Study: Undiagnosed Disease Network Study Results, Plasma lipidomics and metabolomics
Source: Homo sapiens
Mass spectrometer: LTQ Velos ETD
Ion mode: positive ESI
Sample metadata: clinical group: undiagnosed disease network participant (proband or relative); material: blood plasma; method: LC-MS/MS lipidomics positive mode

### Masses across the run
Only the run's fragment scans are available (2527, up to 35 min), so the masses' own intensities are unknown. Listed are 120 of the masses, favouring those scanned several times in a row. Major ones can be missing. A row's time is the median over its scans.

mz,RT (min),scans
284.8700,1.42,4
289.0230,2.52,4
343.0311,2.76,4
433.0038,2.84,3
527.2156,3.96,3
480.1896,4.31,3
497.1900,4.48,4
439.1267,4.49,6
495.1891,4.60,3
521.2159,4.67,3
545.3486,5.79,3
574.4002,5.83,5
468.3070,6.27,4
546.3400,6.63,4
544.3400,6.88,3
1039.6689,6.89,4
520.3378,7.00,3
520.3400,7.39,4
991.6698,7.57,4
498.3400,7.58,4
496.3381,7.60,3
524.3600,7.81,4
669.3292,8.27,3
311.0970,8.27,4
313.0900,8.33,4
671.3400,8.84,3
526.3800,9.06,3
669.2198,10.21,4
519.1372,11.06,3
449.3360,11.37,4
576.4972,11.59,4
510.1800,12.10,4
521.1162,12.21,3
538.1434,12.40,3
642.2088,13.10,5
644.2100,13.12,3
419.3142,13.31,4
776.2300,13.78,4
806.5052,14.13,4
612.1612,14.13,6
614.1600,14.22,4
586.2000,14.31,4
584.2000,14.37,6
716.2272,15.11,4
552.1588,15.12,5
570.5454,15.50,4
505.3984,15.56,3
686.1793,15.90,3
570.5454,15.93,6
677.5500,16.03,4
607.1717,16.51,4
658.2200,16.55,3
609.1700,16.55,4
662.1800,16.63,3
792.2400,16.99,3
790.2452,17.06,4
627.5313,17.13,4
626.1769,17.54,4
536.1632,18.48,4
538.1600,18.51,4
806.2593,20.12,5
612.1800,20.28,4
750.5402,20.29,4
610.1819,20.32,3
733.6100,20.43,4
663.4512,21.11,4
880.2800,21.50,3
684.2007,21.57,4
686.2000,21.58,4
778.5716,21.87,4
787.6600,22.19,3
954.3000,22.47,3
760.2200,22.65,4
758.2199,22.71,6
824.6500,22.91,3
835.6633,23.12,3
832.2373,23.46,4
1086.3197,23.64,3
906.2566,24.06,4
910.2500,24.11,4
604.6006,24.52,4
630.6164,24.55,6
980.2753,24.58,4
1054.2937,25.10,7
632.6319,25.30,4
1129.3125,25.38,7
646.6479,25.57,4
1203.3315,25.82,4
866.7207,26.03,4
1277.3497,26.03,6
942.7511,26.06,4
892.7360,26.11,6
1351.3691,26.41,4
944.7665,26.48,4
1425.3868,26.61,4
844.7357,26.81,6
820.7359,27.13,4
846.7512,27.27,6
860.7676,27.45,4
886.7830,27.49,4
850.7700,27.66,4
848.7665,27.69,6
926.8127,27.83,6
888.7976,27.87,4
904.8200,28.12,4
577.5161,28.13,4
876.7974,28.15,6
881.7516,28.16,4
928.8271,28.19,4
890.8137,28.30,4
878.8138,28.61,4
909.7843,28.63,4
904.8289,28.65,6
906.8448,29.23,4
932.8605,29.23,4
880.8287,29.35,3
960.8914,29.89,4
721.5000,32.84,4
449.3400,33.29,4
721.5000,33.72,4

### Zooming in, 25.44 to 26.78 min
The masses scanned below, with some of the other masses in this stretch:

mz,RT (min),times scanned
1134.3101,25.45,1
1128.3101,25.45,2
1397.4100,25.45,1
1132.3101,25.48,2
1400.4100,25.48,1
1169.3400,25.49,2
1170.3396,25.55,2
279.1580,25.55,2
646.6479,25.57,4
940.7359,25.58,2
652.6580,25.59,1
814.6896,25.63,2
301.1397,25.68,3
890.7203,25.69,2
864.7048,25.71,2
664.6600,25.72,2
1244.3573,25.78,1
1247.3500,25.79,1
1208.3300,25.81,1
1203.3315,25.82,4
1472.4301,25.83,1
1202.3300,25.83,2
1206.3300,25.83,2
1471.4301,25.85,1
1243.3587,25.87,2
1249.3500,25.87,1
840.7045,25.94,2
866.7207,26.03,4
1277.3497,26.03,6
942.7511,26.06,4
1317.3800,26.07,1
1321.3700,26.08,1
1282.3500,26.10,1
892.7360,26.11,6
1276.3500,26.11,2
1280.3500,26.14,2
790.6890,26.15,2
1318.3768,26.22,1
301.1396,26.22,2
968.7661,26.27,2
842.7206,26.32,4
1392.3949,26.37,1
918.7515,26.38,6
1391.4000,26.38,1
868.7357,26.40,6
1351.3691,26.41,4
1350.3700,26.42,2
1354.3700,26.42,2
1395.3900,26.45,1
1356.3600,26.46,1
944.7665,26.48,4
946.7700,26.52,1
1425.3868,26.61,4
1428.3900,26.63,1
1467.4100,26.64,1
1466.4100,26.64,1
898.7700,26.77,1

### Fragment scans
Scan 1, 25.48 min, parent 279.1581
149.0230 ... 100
Likely formula C16H22O4 ([M+H]+, ion C16H23O4+). Class: Benzene and substituted derivatives.
Possible structures for C16H22O4 [M+H]+ (probability): Dibutyl phthalate, CCCCOC(=O)c1ccccc1C(=O)OCCCC (0.29) | Diisobutyl phthalate, CC(C)COC(=O)c1ccccc1C(=O)OCC(C)C (0.08) | Octyl hydrogen phthalate, CCCCCCCCOC(=O)c1ccccc1C(=O)O (0.07) | not listed (0.56)
Peak assignments: 149.0230: C8H5O3+

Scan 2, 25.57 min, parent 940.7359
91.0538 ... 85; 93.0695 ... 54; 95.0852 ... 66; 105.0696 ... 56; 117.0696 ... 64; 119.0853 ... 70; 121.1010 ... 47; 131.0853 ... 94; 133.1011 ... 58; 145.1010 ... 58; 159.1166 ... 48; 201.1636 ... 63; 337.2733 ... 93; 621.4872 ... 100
Level 3: TG 58:12 | C61H94O6 | [M+NH4]+.
Peak assignments: 621.4872: C41H65O4+ | 337.2733: C21H37O3+ | 201.1636: C15H21+ | 159.1166: C12H15+ | 145.1010: C11H13+ | 133.1011: C10H13+ | 131.0853: C10H11+ | 121.1010: C9H13+ | 119.0853: C9H11+ | 117.0696: C9H9+ | 105.0696: C8H9+ | 95.0852: C7H11+ | 93.0695: C7H9+ | 91.0538: C7H7+

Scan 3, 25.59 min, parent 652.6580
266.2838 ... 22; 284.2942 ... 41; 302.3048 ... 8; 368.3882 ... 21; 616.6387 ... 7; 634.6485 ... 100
[M+H]+ of Cer 42:0;O2, C42H85NO3; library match, given at the level the spectrum supports. (ceramide).
Peak assignments: 634.6485: C42H84NO2+ loss of H2O | 616.6387: C42H82NO+ loss of 2 H2O | 368.3882: C24H50NO+ | 302.3048: C18H40NO2+ | 284.2942: C18H38NO+ | 266.2838: C18H36N+

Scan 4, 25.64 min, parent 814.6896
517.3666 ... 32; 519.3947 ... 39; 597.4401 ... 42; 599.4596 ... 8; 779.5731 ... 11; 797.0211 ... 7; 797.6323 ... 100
Composition C51H92NO6+; not identified further. This scan alone may not settle the call. Much of the strong signal is not assigned to this ion.

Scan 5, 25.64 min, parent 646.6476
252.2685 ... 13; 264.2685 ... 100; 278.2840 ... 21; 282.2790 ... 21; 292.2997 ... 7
ceramide; Cer 18:1;O2/25:0; C43H85NO3; [M+H-H2O]+. Double-bond positions are not determined.
Peak assignments: 292.2997: C20H38N+ | 282.2790: C18H36NO+ | 278.2840: C19H36N+ | 264.2685: C18H34N+ | 252.2685: C17H34N+

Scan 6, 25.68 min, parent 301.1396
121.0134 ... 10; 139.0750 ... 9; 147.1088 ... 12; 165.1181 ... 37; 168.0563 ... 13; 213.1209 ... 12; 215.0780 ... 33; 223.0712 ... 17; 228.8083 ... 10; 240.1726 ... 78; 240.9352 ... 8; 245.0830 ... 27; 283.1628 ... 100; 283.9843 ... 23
Composition C16H22NaO4+; not identified further. Another ion of the same compound would help confirm this.

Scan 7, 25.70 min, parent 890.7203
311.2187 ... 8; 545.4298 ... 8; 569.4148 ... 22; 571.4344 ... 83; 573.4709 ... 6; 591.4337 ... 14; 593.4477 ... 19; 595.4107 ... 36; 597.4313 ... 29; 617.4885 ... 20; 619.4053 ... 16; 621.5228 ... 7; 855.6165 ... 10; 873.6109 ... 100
Tentative composition C57H96NO6+.

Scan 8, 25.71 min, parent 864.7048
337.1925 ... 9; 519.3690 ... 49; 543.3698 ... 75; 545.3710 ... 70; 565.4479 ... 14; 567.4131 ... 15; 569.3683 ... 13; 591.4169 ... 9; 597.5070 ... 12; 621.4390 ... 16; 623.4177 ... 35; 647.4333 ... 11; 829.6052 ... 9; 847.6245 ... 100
Tentative composition C55H94NO6+.

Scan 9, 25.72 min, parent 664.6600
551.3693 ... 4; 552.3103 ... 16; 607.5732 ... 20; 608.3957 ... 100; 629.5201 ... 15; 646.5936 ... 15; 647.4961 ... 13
Composition C43H86NO3+; not identified further. This scan alone may not settle the call. Much of the strong signal is not assigned to this ion.

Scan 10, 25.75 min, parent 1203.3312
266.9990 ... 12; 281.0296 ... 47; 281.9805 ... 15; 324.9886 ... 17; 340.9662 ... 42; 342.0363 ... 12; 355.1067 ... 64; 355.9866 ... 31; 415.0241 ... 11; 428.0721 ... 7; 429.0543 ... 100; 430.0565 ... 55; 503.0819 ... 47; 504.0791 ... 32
Reads as siloxane background ion. This scan alone may not settle the call.

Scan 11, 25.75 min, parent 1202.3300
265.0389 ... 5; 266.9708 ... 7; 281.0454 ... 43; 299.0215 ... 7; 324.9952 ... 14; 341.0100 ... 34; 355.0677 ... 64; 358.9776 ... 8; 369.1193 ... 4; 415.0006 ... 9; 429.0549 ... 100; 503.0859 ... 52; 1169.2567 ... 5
Reads as siloxane background ion. This scan alone may not settle the call.

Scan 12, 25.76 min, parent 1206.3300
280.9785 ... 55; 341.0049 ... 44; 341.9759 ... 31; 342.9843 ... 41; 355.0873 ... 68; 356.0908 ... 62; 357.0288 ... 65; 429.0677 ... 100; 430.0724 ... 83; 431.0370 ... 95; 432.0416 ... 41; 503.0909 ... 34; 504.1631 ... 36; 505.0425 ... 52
Reads as siloxane background ion. This scan alone may not settle the call.

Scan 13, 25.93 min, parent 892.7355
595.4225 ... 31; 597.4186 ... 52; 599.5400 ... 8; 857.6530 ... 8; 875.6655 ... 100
Composition C57H98NO6+; not identified further. This scan alone may not settle the call. Much of the strong signal is not assigned to this ion.

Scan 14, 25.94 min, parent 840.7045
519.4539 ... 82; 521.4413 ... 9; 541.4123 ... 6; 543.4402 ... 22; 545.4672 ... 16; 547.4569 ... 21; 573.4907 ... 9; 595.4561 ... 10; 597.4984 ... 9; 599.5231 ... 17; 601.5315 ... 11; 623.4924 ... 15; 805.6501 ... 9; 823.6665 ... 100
Tentative composition C53H94NO6+. Class: Glycerolipids.
Peak assignments: 623.4924: C40H65NO4+• | 599.5231: C36H71O6+ | 547.4569: C34H61NO4+• | 543.4402: C35H59O4+ | 519.4539: C37H59O+

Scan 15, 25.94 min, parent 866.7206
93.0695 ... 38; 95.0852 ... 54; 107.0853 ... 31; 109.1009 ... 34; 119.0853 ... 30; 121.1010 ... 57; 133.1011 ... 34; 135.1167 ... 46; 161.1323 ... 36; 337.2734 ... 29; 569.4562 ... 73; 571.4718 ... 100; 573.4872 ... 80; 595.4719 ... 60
triacylglycerol; TG 52:7; C55H92O6; [M+NH4]+.
Peak assignments: 595.4719: C39H63O4+ | 573.4872: C37H65O4+ | 571.4718: C37H63O4+ | 569.4562: C37H61O4+ | 337.2734: C21H37O3+ | 161.1323: C12H17+ | 135.1167: C10H15+ | 133.1011: C10H13+ | 121.1010: C9H13+ | 119.0853: C9H11+ | 109.1009: C8H13+ | 107.0853: C8H11+ | 95.0852: C7H11+ | 93.0695: C7H9+

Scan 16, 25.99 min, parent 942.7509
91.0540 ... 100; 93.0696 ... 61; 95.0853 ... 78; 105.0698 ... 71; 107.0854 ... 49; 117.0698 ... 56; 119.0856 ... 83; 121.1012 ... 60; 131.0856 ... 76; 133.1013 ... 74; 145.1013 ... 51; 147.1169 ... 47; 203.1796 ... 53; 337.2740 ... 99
[M+NH4]+ of TG 58:11, C61H96O6 (rule-based lipid annotation).
Peak assignments: 337.2740: C21H37O3+ | 203.1796: C15H23+ | 147.1169: C11H15+ | 145.1013: C11H13+ | 133.1013: C10H13+ | 131.0856: C10H11+ | 121.1012: C9H13+ | 119.0856: C9H11+ | 117.0698: C9H9+ | 107.0854: C8H11+ | 105.0698: C8H9+ | 95.0853: C7H11+ | 93.0696: C7H9+ | 91.0540: C7H7+

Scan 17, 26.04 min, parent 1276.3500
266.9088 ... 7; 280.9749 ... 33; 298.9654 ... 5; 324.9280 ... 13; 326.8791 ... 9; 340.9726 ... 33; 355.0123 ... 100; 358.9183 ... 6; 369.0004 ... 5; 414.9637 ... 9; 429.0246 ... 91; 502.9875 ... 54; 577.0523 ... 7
Reads as siloxane background ion. This scan alone may not settle the call.

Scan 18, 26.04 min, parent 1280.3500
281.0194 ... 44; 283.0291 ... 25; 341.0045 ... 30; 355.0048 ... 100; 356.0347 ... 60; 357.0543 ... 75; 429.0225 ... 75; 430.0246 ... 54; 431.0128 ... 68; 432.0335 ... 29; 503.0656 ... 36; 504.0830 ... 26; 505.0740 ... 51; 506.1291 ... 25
Reads as siloxane background ion. This scan alone may not settle the call.

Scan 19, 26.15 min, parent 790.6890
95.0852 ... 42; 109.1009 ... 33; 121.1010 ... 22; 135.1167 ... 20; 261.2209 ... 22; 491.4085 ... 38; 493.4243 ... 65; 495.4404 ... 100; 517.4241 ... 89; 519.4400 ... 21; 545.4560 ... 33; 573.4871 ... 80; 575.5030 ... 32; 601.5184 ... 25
Level 3: TG 46:3 | C49H88O6 | [M+NH4]+.
Peak assignments: 601.5184: C39H69O4+ | 575.5030: C37H67O4+ | 573.4871: C37H65O4+ | 545.4560: C35H61O4+ | 519.4400: C33H59O4+ | 517.4241: C33H57O4+ | 495.4404: C31H59O4+ | 493.4243: C31H57O4+ | 491.4085: C31H55O4+ | 261.2209: C18H29O+ | 135.1167: C10H15+ | 121.1010: C9H13+ | 109.1009: C8H13+ | 95.0852: C7H11+

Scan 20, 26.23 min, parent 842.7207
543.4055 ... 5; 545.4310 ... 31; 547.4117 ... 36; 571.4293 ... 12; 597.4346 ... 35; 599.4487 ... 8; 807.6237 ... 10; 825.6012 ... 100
Composition C53H96NO6+; not identified further. This scan alone may not settle the call. Much of the strong signal is not assigned to this ion.

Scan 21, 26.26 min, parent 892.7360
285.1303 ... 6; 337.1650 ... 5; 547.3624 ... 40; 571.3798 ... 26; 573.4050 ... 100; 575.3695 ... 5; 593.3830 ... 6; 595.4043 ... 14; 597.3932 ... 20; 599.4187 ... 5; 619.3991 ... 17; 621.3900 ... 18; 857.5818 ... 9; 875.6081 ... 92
Tentative composition C57H98NO6+. Much of the strong signal is not assigned to this ion.

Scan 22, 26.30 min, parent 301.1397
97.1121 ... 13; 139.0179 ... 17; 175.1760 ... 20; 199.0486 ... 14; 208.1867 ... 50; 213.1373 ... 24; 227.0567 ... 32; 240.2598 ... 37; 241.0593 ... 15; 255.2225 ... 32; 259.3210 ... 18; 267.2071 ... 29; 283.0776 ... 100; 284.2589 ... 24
Tentative composition C16H22NaO4+. This scan alone may not settle the call.

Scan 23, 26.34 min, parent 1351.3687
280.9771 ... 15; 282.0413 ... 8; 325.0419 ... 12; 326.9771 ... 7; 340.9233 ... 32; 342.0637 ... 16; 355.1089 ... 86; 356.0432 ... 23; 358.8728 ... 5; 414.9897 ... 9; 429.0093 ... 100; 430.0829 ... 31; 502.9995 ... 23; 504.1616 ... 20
Reads as siloxane background ion. This scan alone may not settle the call.

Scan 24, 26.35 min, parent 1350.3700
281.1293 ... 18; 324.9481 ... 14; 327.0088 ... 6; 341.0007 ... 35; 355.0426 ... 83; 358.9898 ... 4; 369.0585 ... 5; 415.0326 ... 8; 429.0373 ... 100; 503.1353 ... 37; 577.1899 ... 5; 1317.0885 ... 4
Reads as siloxane background ion. This scan alone may not settle the call.

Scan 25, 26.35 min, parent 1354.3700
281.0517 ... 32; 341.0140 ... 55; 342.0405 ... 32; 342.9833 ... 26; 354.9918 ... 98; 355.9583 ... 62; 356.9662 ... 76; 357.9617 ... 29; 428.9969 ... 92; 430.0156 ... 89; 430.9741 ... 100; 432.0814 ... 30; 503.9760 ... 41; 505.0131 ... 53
Reads as siloxane background ion. This scan alone may not settle the call.

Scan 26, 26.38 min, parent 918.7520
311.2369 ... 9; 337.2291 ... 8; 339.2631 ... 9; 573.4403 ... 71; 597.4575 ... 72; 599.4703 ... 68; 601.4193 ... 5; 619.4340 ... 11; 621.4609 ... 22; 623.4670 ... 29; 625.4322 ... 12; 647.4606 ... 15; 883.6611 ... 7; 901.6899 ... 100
Tentative composition C59H100NO6+.

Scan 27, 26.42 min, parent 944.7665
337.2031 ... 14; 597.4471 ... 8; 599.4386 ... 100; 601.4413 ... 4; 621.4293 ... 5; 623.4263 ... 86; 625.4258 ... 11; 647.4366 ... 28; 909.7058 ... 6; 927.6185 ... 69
Tentative composition C61H102NO6+.

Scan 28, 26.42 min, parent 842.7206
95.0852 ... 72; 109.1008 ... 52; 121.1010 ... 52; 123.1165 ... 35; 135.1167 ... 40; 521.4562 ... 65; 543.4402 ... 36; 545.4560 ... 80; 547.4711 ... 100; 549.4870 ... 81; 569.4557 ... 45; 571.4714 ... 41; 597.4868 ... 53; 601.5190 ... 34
Level 3: TG 50:5 | C53H92O6 | [M+NH4]+. Only the total of carbons and double bonds is known.
Peak assignments: 601.5190: C39H69O4+ | 597.4868: C39H65O4+ | 571.4714: C37H63O4+ | 569.4557: C37H61O4+ | 549.4870: C35H65O4+ | 547.4711: C35H63O4+ | 545.4560: C35H61O4+ | 543.4402: C35H59O4+ | 521.4562: C33H61O4+ | 135.1167: C10H15+ | 123.1165: C9H15+ | 121.1010: C9H13+ | 109.1008: C8H13+ | 95.0852: C7H11+

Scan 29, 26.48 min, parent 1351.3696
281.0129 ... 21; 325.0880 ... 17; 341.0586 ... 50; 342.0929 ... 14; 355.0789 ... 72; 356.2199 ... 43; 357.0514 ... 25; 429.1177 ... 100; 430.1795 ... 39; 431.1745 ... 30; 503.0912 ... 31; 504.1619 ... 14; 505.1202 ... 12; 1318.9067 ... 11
Reads as siloxane background ion. This scan alone may not settle the call.

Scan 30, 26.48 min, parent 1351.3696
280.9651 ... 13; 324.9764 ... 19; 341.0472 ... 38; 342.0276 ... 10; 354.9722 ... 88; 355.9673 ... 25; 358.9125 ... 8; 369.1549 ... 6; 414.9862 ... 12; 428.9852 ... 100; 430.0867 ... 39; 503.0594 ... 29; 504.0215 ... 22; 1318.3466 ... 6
Reads as siloxane background ion. This scan alone may not settle the call.

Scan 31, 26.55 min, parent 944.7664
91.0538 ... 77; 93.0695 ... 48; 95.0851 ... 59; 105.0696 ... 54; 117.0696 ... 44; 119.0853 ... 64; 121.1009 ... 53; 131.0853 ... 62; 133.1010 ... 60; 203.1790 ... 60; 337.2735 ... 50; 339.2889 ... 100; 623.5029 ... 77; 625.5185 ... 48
Lipid: TG 58:10 (C61H98O6, [M+NH4]+).
Peak assignments: 625.5185: C41H69O4+ | 623.5029: C41H67O4+ | 339.2889: C21H39O3+ | 337.2735: C21H37O3+ | 203.1790: C15H23+ | 133.1010: C10H13+ | 131.0853: C10H11+ | 121.1009: C9H13+ | 119.0853: C9H11+ | 117.0696: C9H9+ | 105.0696: C8H9+ | 95.0851: C7H11+ | 93.0695: C7H9+ | 91.0538: C7H7+

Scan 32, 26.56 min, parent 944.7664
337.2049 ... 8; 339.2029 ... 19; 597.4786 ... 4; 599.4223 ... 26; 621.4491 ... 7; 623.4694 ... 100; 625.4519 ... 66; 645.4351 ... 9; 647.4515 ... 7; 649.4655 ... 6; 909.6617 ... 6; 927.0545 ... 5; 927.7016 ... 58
Tentative composition C61H102NO6+.

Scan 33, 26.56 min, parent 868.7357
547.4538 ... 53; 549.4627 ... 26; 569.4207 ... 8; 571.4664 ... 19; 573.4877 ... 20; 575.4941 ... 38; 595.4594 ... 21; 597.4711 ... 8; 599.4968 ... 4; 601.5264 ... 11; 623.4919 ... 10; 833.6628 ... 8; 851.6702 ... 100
Composition C55H98NO6+; not identified further. Much of the strong signal is not assigned to this ion.

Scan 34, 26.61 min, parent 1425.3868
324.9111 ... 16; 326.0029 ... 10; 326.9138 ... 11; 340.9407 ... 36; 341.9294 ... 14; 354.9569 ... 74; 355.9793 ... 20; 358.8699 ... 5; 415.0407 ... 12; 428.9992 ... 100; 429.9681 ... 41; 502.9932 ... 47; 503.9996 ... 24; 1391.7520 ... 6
Reads as siloxane background ion. This scan alone may not settle the call.

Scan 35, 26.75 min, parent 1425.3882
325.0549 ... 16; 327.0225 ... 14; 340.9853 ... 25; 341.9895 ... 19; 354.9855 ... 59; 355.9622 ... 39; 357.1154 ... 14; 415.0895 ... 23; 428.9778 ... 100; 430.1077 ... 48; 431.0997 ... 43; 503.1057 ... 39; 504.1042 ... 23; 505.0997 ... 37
Reads as siloxane background ion. This scan alone may not settle the call.

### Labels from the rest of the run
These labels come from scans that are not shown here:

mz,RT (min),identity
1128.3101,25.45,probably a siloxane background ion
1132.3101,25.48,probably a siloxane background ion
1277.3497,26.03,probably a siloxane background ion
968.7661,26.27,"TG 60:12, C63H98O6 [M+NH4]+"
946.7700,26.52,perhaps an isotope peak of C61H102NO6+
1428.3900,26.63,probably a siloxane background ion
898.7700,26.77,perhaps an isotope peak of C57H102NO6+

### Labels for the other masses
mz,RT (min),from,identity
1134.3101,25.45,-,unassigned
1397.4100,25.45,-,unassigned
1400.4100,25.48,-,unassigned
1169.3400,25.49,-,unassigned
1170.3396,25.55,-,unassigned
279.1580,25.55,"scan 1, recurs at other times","probably C16H22O4 [M+H]+ (perhaps background, or a peak's tail)"
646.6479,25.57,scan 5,"Cer 18:1;O2/25:0, C43H85NO3 [M+H-H2O]+"
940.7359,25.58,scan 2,"TG 58:12, C61H94O6 [M+NH4]+"
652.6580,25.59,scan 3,"putatively Cer 42:0;O2, C42H85NO3 [M+H]+"
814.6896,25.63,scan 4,probably C51H92NO6+ (the spectrum may be mixed)
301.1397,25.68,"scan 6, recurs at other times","probably C16H22NaO4+ (perhaps background, or a peak's tail)"
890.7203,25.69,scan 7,tentatively C57H96NO6+
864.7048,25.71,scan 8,tentatively C55H94NO6+
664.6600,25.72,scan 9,probably C43H86NO3+ (the spectrum may be mixed)
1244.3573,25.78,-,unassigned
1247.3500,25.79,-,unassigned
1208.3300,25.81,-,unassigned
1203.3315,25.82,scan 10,probably a siloxane background ion
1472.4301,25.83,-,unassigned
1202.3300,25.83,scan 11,probably a siloxane background ion
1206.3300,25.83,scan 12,probably a siloxane background ion
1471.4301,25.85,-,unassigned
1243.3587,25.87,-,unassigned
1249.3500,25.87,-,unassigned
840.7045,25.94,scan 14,tentatively C53H94NO6+
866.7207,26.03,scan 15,"TG 52:7, C55H92O6 [M+NH4]+"
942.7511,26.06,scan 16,"TG 58:11, C61H96O6 [M+NH4]+"
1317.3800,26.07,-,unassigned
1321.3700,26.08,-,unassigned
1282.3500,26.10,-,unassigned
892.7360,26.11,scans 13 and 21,probably C57H98NO6+ (the spectrum may be mixed)
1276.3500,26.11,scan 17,probably a siloxane background ion
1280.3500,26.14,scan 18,probably a siloxane background ion
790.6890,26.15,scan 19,"TG 46:3, C49H88O6 [M+NH4]+"
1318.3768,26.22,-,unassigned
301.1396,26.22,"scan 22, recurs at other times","tentatively C16H22NaO4+ (perhaps background, or a peak's tail)"
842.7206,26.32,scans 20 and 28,"TG 50:5, C53H92O6 [M+NH4]+"
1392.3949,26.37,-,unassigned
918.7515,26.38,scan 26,tentatively C59H100NO6+
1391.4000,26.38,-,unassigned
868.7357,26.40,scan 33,probably C55H98NO6+ (the spectrum may be mixed)
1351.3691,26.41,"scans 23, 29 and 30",probably a siloxane background ion
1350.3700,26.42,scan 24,probably a siloxane background ion
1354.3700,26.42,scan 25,probably a siloxane background ion
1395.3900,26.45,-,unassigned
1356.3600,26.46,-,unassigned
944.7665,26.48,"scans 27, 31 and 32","TG 58:10, C61H98O6 [M+NH4]+"
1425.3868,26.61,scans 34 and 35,probably a siloxane background ion
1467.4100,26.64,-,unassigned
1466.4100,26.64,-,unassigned